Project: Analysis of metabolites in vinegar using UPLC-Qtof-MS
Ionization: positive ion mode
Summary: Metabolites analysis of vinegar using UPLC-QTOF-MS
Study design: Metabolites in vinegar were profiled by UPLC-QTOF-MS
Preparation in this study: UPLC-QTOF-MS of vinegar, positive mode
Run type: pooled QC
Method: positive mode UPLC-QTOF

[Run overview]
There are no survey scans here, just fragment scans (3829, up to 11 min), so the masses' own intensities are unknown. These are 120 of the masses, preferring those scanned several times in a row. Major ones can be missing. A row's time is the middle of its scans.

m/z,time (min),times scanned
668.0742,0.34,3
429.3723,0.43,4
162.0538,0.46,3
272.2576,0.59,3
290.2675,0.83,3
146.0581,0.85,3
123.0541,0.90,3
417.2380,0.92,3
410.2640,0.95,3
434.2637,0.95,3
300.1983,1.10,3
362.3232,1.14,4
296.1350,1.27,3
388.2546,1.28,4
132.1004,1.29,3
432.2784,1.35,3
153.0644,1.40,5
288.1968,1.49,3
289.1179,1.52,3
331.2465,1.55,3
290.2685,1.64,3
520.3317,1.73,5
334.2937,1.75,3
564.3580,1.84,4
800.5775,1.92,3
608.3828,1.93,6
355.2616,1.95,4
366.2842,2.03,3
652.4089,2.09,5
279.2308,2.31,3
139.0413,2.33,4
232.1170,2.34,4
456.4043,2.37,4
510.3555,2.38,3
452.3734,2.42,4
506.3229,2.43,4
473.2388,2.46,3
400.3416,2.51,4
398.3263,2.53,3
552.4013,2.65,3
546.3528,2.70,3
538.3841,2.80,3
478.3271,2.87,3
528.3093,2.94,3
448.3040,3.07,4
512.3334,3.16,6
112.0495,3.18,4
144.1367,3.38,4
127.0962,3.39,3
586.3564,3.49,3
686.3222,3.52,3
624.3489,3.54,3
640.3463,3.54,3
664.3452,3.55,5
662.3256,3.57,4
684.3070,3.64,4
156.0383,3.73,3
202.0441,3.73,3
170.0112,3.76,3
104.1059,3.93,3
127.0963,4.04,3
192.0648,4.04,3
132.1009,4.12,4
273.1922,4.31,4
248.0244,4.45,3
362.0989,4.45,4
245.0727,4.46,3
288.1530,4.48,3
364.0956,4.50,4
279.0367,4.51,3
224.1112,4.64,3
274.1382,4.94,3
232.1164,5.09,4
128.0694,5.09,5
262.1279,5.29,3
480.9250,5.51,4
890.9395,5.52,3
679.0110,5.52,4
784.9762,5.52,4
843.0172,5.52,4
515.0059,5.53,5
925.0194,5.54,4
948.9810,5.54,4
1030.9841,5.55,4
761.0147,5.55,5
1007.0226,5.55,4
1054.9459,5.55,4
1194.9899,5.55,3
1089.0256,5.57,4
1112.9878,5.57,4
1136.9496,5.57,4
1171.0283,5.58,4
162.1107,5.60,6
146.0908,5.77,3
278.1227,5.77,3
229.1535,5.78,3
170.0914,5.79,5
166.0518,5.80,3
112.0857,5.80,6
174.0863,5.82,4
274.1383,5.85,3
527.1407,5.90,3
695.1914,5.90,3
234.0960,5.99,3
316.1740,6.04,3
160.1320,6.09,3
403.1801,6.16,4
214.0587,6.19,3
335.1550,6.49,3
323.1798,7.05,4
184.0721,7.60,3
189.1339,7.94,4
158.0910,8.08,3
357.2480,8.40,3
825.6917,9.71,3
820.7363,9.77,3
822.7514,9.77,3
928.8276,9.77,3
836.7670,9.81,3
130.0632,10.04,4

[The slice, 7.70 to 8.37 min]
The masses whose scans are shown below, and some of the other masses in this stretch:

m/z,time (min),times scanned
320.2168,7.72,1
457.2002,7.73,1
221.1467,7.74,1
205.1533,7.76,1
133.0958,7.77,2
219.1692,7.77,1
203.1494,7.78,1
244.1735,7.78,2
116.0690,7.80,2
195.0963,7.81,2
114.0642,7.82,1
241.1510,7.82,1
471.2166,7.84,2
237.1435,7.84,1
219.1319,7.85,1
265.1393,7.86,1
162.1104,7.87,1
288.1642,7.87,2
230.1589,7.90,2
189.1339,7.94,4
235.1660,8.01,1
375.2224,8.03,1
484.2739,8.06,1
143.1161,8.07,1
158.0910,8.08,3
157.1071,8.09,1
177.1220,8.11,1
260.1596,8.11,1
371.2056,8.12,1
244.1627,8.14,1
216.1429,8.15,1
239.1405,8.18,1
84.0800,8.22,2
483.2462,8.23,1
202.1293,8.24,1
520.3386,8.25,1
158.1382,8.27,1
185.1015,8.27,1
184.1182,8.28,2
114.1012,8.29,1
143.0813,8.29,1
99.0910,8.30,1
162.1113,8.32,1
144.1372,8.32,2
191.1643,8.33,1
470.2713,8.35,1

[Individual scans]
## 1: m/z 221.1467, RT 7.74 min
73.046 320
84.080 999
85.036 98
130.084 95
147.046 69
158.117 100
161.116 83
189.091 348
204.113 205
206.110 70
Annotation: Low-mass fragments fit 84.080 C5H10N+. Commonly read as 84.080 (lysine or pipecolate immonium), though other structures fit. Formula: undetermined. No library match.

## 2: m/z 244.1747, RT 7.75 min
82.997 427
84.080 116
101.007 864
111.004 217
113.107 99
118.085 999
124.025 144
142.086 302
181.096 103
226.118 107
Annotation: The ion is C10H22N5O2+. Another ion of the same compound would help confirm this.

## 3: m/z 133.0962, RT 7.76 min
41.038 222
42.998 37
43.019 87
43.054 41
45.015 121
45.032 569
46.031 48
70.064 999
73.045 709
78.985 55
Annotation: Ion C5H13N2O2+, likely [M+H]+ of C5H12N2O2; structure open. Class: Carboxylic acids and derivatives.
Peak assignments: 41.038: C3H5+ (loss of C2H8N2O2); 43.019: C2H3O+ (loss of C3H10N2O); 43.054: C3H7+ (loss of C2H6N2O2); 45.032: C2H5O+ (loss of C3H8N2O); 70.064: C4H8N+ (loss of CH5NO2)
Chance of each structure for C5H12N2O2 [M+H]+: Ornithine, NCCCC(N)C(=O)O (0.26); none of these (0.74)

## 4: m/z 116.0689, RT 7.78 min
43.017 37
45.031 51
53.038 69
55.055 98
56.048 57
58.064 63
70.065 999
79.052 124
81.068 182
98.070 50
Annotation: The ion is C5H10NO2+.
Peak assignments: 53.038: C4H5+ (loss of CH5NO2); 55.055: C4H7+ (loss of CH3NO2); 56.048: C3H6N+ (loss of C2H4O2); 58.064: C3H8N+ (loss of C2H2O2); 70.065: C4H8N+ (loss of CH2O2)

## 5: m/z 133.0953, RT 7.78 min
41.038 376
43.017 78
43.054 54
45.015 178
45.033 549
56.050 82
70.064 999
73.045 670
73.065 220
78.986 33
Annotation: Ion C5H13N2O2+, likely [M+H]+ of C5H12N2O2; structure open.
Peak assignments: 41.038: C3H5+ (loss of C2H8N2O2); 43.017: C2H3O+ (loss of C3H10N2O); 43.054: C3H7+ (loss of C2H6N2O2); 45.033: C2H5O+ (loss of C3H8N2O); 56.050: C3H6N+ (loss of C2H7NO2); 70.064: C4H8N+ (loss of CH5NO2); 73.065: C4H9O+ (loss of CH4N2O)
Chance of each structure for C5H12N2O2 [M+H]+: Ornithine, NCCCC(N)C(=O)O (0.26); none of these (0.74)

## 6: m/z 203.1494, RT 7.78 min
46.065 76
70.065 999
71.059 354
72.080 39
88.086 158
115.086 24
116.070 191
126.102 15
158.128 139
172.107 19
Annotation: Ion C8H19N4O2+, likely [M+H]+ of C8H18N4O2; structure open. Class: Carboxylic acids and derivatives.
Peak assignments: 46.065: C2H8N+ (loss of C6H11N3O2); 70.065: C4H8N+ (loss of C4H11N3O2); 71.059: C3H7N2+ (loss of C5H12N2O2); 88.086: C3H10N3+ (loss of C5H9NO2); 116.070: C5H10NO2+ (loss of C3H9N3); 158.128: C7H16N3O+ (loss of CH3NO)

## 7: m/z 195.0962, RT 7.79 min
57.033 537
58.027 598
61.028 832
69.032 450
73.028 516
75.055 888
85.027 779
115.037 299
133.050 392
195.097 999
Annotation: Ion C6H15N2O5+, likely [M+H]+ of C6H14N2O5; structure open.
Peak assignments: 57.033: C3H5O+ (loss of C3H10N2O4); 58.027: C2H4NO+ (loss of C4H11NO4); 61.028: C2H5O2+ (loss of C4H10N2O3); 69.032: C4H5O+; 73.028: C3H5O2+ (loss of C3H10N2O3); 75.055: C2H7N2O+ (loss of C4H8O4); 85.027: C4H5O2+; 115.037: C5H7O3+; 133.050: C5H9O4+ (loss of CH6N2O); 195.097: C6H15N2O5+ precursor

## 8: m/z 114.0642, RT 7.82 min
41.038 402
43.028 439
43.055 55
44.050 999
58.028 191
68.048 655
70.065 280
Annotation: Ion C4H8N3O+, likely [M+H]+ of C4H7N3O; structure open.
Peak assignments: 41.038: C3H5+ (loss of CH3N3O); 43.055: C3H7+ (loss of CHN3O); 44.050: C2H6N+ (loss of C2H2N2O); 58.028: C2H4NO+ (loss of C2H4N2)
Chance of each structure for C4H7N3O [M+H]+: Creatinine, CN1CC(=O)NC1=N (0.33); none of these (0.67)

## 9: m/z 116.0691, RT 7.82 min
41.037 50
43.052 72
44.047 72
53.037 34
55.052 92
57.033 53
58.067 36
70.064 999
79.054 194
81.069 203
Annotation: The ion is C5H10NO2+.
Peak assignments: 41.037: C3H5+ (loss of C2H5NO2); 57.033: C3H5O+ (loss of C2H5NO); 70.064: C4H8N+ (loss of CH2O2)

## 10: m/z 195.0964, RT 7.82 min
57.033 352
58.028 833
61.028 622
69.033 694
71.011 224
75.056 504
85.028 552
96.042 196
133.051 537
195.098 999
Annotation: Ion C6H15N2O5+, likely [M+H]+ of C6H14N2O5; structure open.
Peak assignments: 57.033: C3H5O+ (loss of C3H10N2O4); 58.028: C2H4NO+ (loss of C4H11NO4); 61.028: C2H5O2+ (loss of C4H10N2O3); 69.033: C4H5O+; 71.011: C3H3O2+; 75.056: C2H7N2O+ (loss of C4H8O4); 85.028: C4H5O2+; 96.042: C5H6NO+; 195.098: C6H15N2O5+ precursor

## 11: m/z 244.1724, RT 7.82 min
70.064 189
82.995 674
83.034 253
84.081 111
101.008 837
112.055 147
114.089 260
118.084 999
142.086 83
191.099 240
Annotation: Best ion formula, uncertain: C10H22N5O2+. Another ion of the same compound would help confirm this.
Peak assignments: 70.064: C4H8N+ (loss of C6H14N4O2); 84.081: C5H10N+ (loss of C5H12N4O2); 142.086: C7H12NO2+ (loss of C3H10N4)

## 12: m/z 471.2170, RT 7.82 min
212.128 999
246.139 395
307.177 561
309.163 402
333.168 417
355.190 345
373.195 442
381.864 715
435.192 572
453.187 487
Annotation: Losses from the precursor: C6H10O5 to 309.163. Formula: undetermined. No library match.

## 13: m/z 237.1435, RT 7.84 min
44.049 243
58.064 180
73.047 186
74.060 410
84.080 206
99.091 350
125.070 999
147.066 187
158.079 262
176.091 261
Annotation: Low-mass fragments fit 99.091 C5H11N2+, 84.080 C5H10N+, 74.060 C3H8NO+, 58.064 C3H8N+, 44.049 C2H6N+. Commonly read as 84.080 (lysine or pipecolate immonium), though other structures fit. Formula candidates: C9H21N2O5+, score 0.20. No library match.

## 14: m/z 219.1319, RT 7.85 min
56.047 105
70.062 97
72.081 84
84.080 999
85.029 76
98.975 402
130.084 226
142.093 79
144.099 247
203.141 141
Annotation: Best ion formula, uncertain: C9H19N2O4+. Class: Carboxylic acids and derivatives.
Peak assignments: 72.081: C4H10N+ (loss of C5H9NO4); 84.080: C5H10N+ (loss of C4H9NO4); 85.029: C4H5O2+ (loss of C5H14N2O2); 130.084: C6H12NO2+ (loss of C3H7NO2)

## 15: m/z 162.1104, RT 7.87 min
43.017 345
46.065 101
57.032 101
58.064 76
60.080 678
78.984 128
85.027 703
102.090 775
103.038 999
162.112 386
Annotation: The ion is C7H16NO3+.
Peak assignments: 43.017: C2H3O+ (loss of C5H13NO2); 46.065: C2H8N+ (loss of C5H8O3); 57.032: C3H5O+ (loss of C4H11NO2); 58.064: C3H8N+ (loss of C4H8O3); 60.080: C3H10N+ (loss of C4H6O3); 85.027: C4H5O2+; 102.090: C5H12NO+ (loss of C2H4O2); 103.038: C4H7O3+ (loss of C3H9N); 162.112: C7H16NO3+ precursor

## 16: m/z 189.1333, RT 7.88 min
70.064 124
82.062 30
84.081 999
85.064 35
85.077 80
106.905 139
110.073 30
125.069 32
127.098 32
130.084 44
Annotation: The ion is C7H17N4O2+.
Peak assignments: 70.064: C4H8N+ (loss of C3H9N3O2); 84.081: C5H10N+ (loss of C2H7N3O2); 85.077: C4H9N2+ (loss of C3H8N2O2)

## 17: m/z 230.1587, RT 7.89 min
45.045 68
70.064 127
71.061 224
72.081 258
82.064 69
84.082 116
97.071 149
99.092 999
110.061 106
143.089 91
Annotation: Best ion formula, uncertain: C9H20N5O2+. Another ion of the same compound would help confirm this.
Peak assignments: 70.064: C4H8N+ (loss of C5H12N4O2); 71.061: C3H7N2+ (loss of C6H13N3O2); 72.081: C4H10N+ (loss of C5H10N4O2); 82.064: C5H8N+ (loss of C4H12N4O2); 99.092: C5H11N2+ (loss of C4H9N3O2); 110.061: C6H8NO+ (loss of C3H12N4O)

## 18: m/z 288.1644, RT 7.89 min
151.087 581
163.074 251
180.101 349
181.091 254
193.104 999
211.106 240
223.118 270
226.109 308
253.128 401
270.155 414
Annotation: Losses from the precursor: H2O to 270.155, H2O + NH3 to 253.128. Formula: undetermined. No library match.

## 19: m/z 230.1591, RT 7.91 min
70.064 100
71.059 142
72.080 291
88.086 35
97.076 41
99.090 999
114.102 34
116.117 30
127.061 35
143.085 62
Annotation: The ion is C9H20N5O2+. Another ion of the same compound would help confirm this.
Peak assignments: 70.064: C4H8N+ (loss of C5H12N4O2); 71.059: C3H7N2+ (loss of C6H13N3O2); 72.080: C4H10N+ (loss of C5H10N4O2); 97.076: C5H9N2+ (loss of C4H11N3O2); 99.090: C5H11N2+ (loss of C4H9N3O2)

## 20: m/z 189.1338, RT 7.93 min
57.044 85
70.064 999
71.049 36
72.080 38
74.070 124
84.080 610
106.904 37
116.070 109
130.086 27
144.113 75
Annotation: The ion is C7H17N4O2+.
Peak assignments: 57.044: C2H5N2+ (loss of C5H12N2O2); 70.064: C4H8N+ (loss of C3H9N3O2); 84.080: C5H10N+ (loss of C2H7N3O2); 116.070: C5H10NO2+ (loss of C2H7N3); 144.113: C6H14N3O+ (loss of CH3NO)

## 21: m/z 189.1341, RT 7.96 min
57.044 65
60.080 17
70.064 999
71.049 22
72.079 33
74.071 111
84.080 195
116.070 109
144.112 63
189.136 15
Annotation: Ion C7H17N4O2+, likely [M+H]+ of C7H16N4O2; structure open.
Peak assignments: 57.044: C2H5N2+ (loss of C5H12N2O2); 70.064: C4H8N+ (loss of C3H9N3O2); 84.080: C5H10N+ (loss of C2H7N3O2); 116.070: C5H10NO2+ (loss of C2H7N3); 144.112: C6H14N3O+ (loss of CH3NO); 189.136: C7H17N4O2+ precursor
Chance of each structure for C7H16N4O2 [M+H]+: N(5)-methyl-arginine, CN(CCCC(N)C(=O)O)C(=N)N (0.11); none of these (0.89)

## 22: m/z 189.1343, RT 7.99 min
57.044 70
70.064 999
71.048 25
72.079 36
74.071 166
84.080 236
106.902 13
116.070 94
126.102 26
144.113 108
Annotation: Ion C7H17N4O2+, likely [M+H]+ of C7H16N4O2; structure open.
Peak assignments: 57.044: C2H5N2+ (loss of C5H12N2O2); 70.064: C4H8N+ (loss of C3H9N3O2); 84.080: C5H10N+ (loss of C2H7N3O2); 116.070: C5H10NO2+ (loss of C2H7N3); 144.113: C6H14N3O+ (loss of CH3NO)
Chance of each structure for C7H16N4O2 [M+H]+: N(5)-methyl-arginine, CN(CCCC(N)C(=O)O)C(=N)N (0.11); none of these (0.89)

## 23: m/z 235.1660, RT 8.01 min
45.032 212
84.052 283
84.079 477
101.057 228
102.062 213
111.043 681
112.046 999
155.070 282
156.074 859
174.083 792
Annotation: Low-mass fragments fit 84.079 C5H10N+, 45.032 C2H5O+. Commonly read as 84.079 (lysine or pipecolate immonium), though other structures fit. Formula: undetermined. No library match.

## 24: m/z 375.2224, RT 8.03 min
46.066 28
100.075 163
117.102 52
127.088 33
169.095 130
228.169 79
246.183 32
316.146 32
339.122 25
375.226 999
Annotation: The ion is C16H31N4O6+.
Peak assignments: 46.066: C2H8N+; 100.075: C5H10NO+; 117.102: C5H13N2O+; 169.095: C8H13N2O2+; 228.169: C11H22N3O2+ (loss of C5H9NO4); 316.146: C13H22N3O6+ (loss of C3H9N); 375.226: C16H31N4O6+ precursor

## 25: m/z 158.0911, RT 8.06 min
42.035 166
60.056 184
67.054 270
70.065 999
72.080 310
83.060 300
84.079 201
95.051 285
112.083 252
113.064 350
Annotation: Ion C6H12N3O2+, likely [M+H]+ of C6H11N3O2; structure open.
Peak assignments: 42.035: C2H4N+ (loss of C4H8N2O2); 67.054: C5H7+ (loss of CH5N3O2); 70.065: C4H8N+ (loss of C2H4N2O2); 72.080: C4H10N+ (loss of C2H2N2O2); 83.060: C4H7N2+ (loss of C2H5NO2); 84.079: C5H10N+ (loss of CH2N2O2)

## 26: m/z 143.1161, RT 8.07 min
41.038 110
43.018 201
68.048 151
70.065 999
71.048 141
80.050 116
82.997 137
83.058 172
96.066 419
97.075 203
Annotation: The ion is C7H15N2O+.
Peak assignments: 41.038: C3H5+ (loss of C4H10N2O); 43.018: C2H3O+ (loss of C5H12N2); 68.048: C4H6N+ (loss of C3H9NO); 70.065: C4H8N+ (loss of C3H7NO); 71.048: C4H7O+ (loss of C3H8N2); 80.050: C5H6N+; 97.075: C5H9N2+ (loss of C2H6O)

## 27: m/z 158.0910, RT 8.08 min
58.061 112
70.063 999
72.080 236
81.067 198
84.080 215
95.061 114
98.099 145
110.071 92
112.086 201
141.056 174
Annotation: Best ion formula, uncertain: C6H12N3O2+.
Peak assignments: 70.063: C4H8N+ (loss of C2H4N2O2); 72.080: C4H10N+ (loss of C2H2N2O2); 84.080: C5H10N+ (loss of CH2N2O2); 95.061: C5H7N2+ (loss of CH5NO2); 110.071: C5H8N3+ (loss of CH4O2); 112.086: C5H10N3+ (loss of CH2O2)

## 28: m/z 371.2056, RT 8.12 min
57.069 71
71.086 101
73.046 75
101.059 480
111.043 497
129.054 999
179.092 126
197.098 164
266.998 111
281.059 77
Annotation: Low-mass fragments fit 71.086 C5H11+, 57.069 C4H9+. Formula: undetermined. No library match.

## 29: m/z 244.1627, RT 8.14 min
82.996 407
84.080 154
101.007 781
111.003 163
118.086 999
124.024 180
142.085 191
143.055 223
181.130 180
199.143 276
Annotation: Losses from the precursor: CH3NO to 199.143. Low-mass fragments fit 118.086 C5H12NO2+, 84.080 C5H10N+. Commonly read as 84.080 (lysine or pipecolate immonium), though other structures fit. Formula: undetermined. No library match.

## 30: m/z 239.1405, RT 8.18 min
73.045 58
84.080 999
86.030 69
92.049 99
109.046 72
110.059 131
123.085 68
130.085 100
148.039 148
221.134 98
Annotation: Low-mass fragments fit 84.080 C5H10N+. Commonly read as 84.080 (lysine or pipecolate immonium), though other structures fit. Formula candidates: C12H19N2O3+, score 0.19. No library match.

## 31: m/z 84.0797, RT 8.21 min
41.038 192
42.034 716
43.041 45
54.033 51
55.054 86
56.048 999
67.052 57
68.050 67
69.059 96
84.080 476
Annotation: The ion is C5H10N+. May be an in-source fragment.
Peak assignments: 41.038: C3H5+ (loss of C2H5N); 42.034: C2H4N+ (loss of C3H6); 54.033: C3H4N+ (loss of C2H6); 55.054: C4H7+ (loss of CH3N); 56.048: C3H6N+ (loss of C2H4); 68.050: C4H6N+ (loss of CH4); 84.080: C5H10N+ precursor

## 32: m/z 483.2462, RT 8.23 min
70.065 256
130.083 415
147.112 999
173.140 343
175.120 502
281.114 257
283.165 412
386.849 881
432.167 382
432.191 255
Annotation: Low-mass fragments fit 70.065 C4H8N+. Commonly read as 70.065 (proline immonium), though other structures fit. Formula: undetermined. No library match.

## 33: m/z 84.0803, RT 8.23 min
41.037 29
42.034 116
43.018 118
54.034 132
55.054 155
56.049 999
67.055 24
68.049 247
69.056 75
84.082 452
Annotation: The ion is C5H10N+. May be an in-source fragment.
Peak assignments: 42.034: C2H4N+ (loss of C3H6); 54.034: C3H4N+ (loss of C2H6); 55.054: C4H7+ (loss of CH3N); 56.049: C3H6N+ (loss of C2H4); 68.049: C4H6N+ (loss of CH4); 84.082: C5H10N+ precursor

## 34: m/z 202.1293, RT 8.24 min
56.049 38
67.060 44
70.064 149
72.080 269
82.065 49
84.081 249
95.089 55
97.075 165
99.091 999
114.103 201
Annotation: Best ion formula, uncertain: C7H16N5O2+.
Peak assignments: 70.064: C4H8N+ (loss of C3H8N4O2); 72.080: C4H10N+ (loss of C3H6N4O2); 82.065: C5H8N+ (loss of C2H8N4O2); 84.081: C5H10N+ (loss of C2H6N4O2); 97.075: C5H9N2+ (loss of C2H7N3O2); 99.091: C5H11N2+ (loss of C2H5N3O2); 114.103: C5H12N3+ (loss of C2H4N2O2)

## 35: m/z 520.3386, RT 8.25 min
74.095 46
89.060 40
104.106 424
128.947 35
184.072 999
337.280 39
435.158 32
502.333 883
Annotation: lysophosphatidylcholine; LPC 18:2; C26H50NO7P; [M+H]+.
Peak assignments: 74.095: C4H12N+; 104.106: C5H14NO+; 184.072: C5H15NO4P+

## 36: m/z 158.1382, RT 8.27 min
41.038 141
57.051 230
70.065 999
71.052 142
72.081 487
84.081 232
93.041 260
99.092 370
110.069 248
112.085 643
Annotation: [M+H]+ of C6H15N5; best candidate, uncertain: Buformin, CCCCN=C(N)N=C(N)N.
Peak assignments: 41.038: C3H5+ (loss of C3H11N5); 70.065: C4H8N+ (loss of C2H8N4); 72.081: C4H10N+ (loss of C2H6N4); 99.092: C5H11N2+ (loss of CH5N3); 112.085: C5H10N3+ (loss of CH6N2)
Chance of each structure for C6H15N5 [M+H]+: Buformin, CCCCN=C(N)N=C(N)N (0.55); none of these (0.45)

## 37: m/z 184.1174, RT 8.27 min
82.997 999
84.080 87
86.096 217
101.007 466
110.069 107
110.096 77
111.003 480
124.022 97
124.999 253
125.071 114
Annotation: Formula: undetermined. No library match.

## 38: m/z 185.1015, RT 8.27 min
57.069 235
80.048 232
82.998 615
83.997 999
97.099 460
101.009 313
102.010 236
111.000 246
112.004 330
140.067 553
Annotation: Formula candidates: C7H13N4O2+, score 0.13. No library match.

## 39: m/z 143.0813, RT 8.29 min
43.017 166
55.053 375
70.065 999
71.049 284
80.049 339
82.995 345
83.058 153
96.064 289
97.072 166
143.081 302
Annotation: The ion is C6H11N2O2+.
Peak assignments: 43.017: C2H3O+ (loss of C4H8N2O); 55.053: C4H7+ (loss of C2H4N2O2); 70.065: C4H8N+ (loss of C2H3NO2); 71.049: C4H7O+ (loss of C2H4N2O); 80.049: C5H6N+ (loss of CH5NO2); 143.081: C6H11N2O2+ precursor

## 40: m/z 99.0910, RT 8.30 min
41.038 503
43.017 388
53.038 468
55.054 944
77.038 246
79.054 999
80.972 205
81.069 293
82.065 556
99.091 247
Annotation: The ion is C5H11N2+. May be an in-source fragment.
Peak assignments: 41.038: C3H5+ (loss of C2H6N2); 53.038: C4H5+ (loss of CH6N2); 55.054: C4H7+ (loss of CH4N2); 82.065: C5H8N+ (loss of NH3); 99.091: C5H11N2+ precursor

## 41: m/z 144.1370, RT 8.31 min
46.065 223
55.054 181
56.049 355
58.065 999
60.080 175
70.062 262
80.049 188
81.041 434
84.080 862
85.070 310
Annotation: The ion is C8H18NO+.
Peak assignments: 46.065: C2H8N+ (loss of C6H10O); 55.054: C4H7+ (loss of C4H11NO); 56.049: C3H6N+ (loss of C5H12O); 58.065: C3H8N+ (loss of C5H10O); 60.080: C3H10N+ (loss of C5H8O); 84.080: C5H10N+ (loss of C3H8O)
Chance of each structure for C8H17NO [M+H]+: Hygroline, CC(O)CC1CCCN1C (0.13); none of these (0.87)

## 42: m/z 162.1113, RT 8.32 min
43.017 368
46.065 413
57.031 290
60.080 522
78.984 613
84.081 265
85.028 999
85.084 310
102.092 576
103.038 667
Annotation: The ion is C7H16NO3+.
Peak assignments: 43.017: C2H3O+ (loss of C5H13NO2); 46.065: C2H8N+ (loss of C5H8O3); 60.080: C3H10N+ (loss of C4H6O3); 84.081: C5H10N+ (loss of C2H6O3); 85.028: C4H5O2+; 102.092: C5H12NO+ (loss of C2H4O2); 103.038: C4H7O3+ (loss of C3H9N)

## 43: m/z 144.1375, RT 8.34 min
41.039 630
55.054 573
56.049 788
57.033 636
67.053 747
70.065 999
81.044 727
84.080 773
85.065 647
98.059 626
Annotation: Ion C8H18NO+, likely [M+H]+ of C8H17NO; structure open.
Peak assignments: 41.039: C3H5+ (loss of C5H13NO); 55.054: C4H7+ (loss of C4H11NO); 56.049: C3H6N+ (loss of C5H12O); 57.033: C3H5O+ (loss of C5H13N); 67.053: C5H7+; 70.065: C4H8N+ (loss of C4H10O); 84.080: C5H10N+ (loss of C3H8O); 85.065: C5H9O+ (loss of C3H9N)

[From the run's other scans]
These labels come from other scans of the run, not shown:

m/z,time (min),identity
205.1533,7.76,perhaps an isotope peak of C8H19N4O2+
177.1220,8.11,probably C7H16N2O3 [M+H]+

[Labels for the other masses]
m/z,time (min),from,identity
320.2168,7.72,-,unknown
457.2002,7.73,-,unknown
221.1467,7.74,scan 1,unknown
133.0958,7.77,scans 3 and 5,probably C5H12N2O2 [M+H]+
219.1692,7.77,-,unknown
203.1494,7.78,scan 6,probably C8H18N4O2 [M+H]+
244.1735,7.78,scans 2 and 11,probably C10H22N5O2+
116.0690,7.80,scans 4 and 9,C5H10NO2+
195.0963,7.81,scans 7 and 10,probably C6H14N2O5 [M+H]+
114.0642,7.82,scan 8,probably C4H7N3O [M+H]+
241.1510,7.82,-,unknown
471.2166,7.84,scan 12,unknown
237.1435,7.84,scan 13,unknown
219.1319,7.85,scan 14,tentatively C9H19N2O4+
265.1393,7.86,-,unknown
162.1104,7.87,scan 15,C7H16NO3+
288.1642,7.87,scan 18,unknown
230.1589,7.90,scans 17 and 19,tentatively C9H20N5O2+
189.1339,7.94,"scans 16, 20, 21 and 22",probably C7H16N4O2 [M+H]+
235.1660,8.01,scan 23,unknown
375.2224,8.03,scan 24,C16H31N4O6+
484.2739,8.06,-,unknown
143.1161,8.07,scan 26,C7H15N2O+
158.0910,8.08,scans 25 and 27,probably C6H11N3O2 [M+H]+
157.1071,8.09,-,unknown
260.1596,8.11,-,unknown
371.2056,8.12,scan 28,unknown
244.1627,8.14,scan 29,unknown
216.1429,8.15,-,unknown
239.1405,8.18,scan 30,unknown
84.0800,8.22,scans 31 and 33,C5H10N+
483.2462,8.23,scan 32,unknown
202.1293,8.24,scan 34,tentatively C7H16N5O2+
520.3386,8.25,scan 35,"LPC 18:2, C26H50NO7P [M+H]+"
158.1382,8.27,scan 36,"tentatively Buformin, C6H15N5 [M+H]+"
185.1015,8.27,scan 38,unknown
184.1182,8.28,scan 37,unknown
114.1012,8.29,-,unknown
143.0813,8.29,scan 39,C6H11N2O2+
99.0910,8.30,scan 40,C5H11N2+
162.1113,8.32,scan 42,C7H16NO3+
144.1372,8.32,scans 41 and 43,probably C8H17NO [M+H]+
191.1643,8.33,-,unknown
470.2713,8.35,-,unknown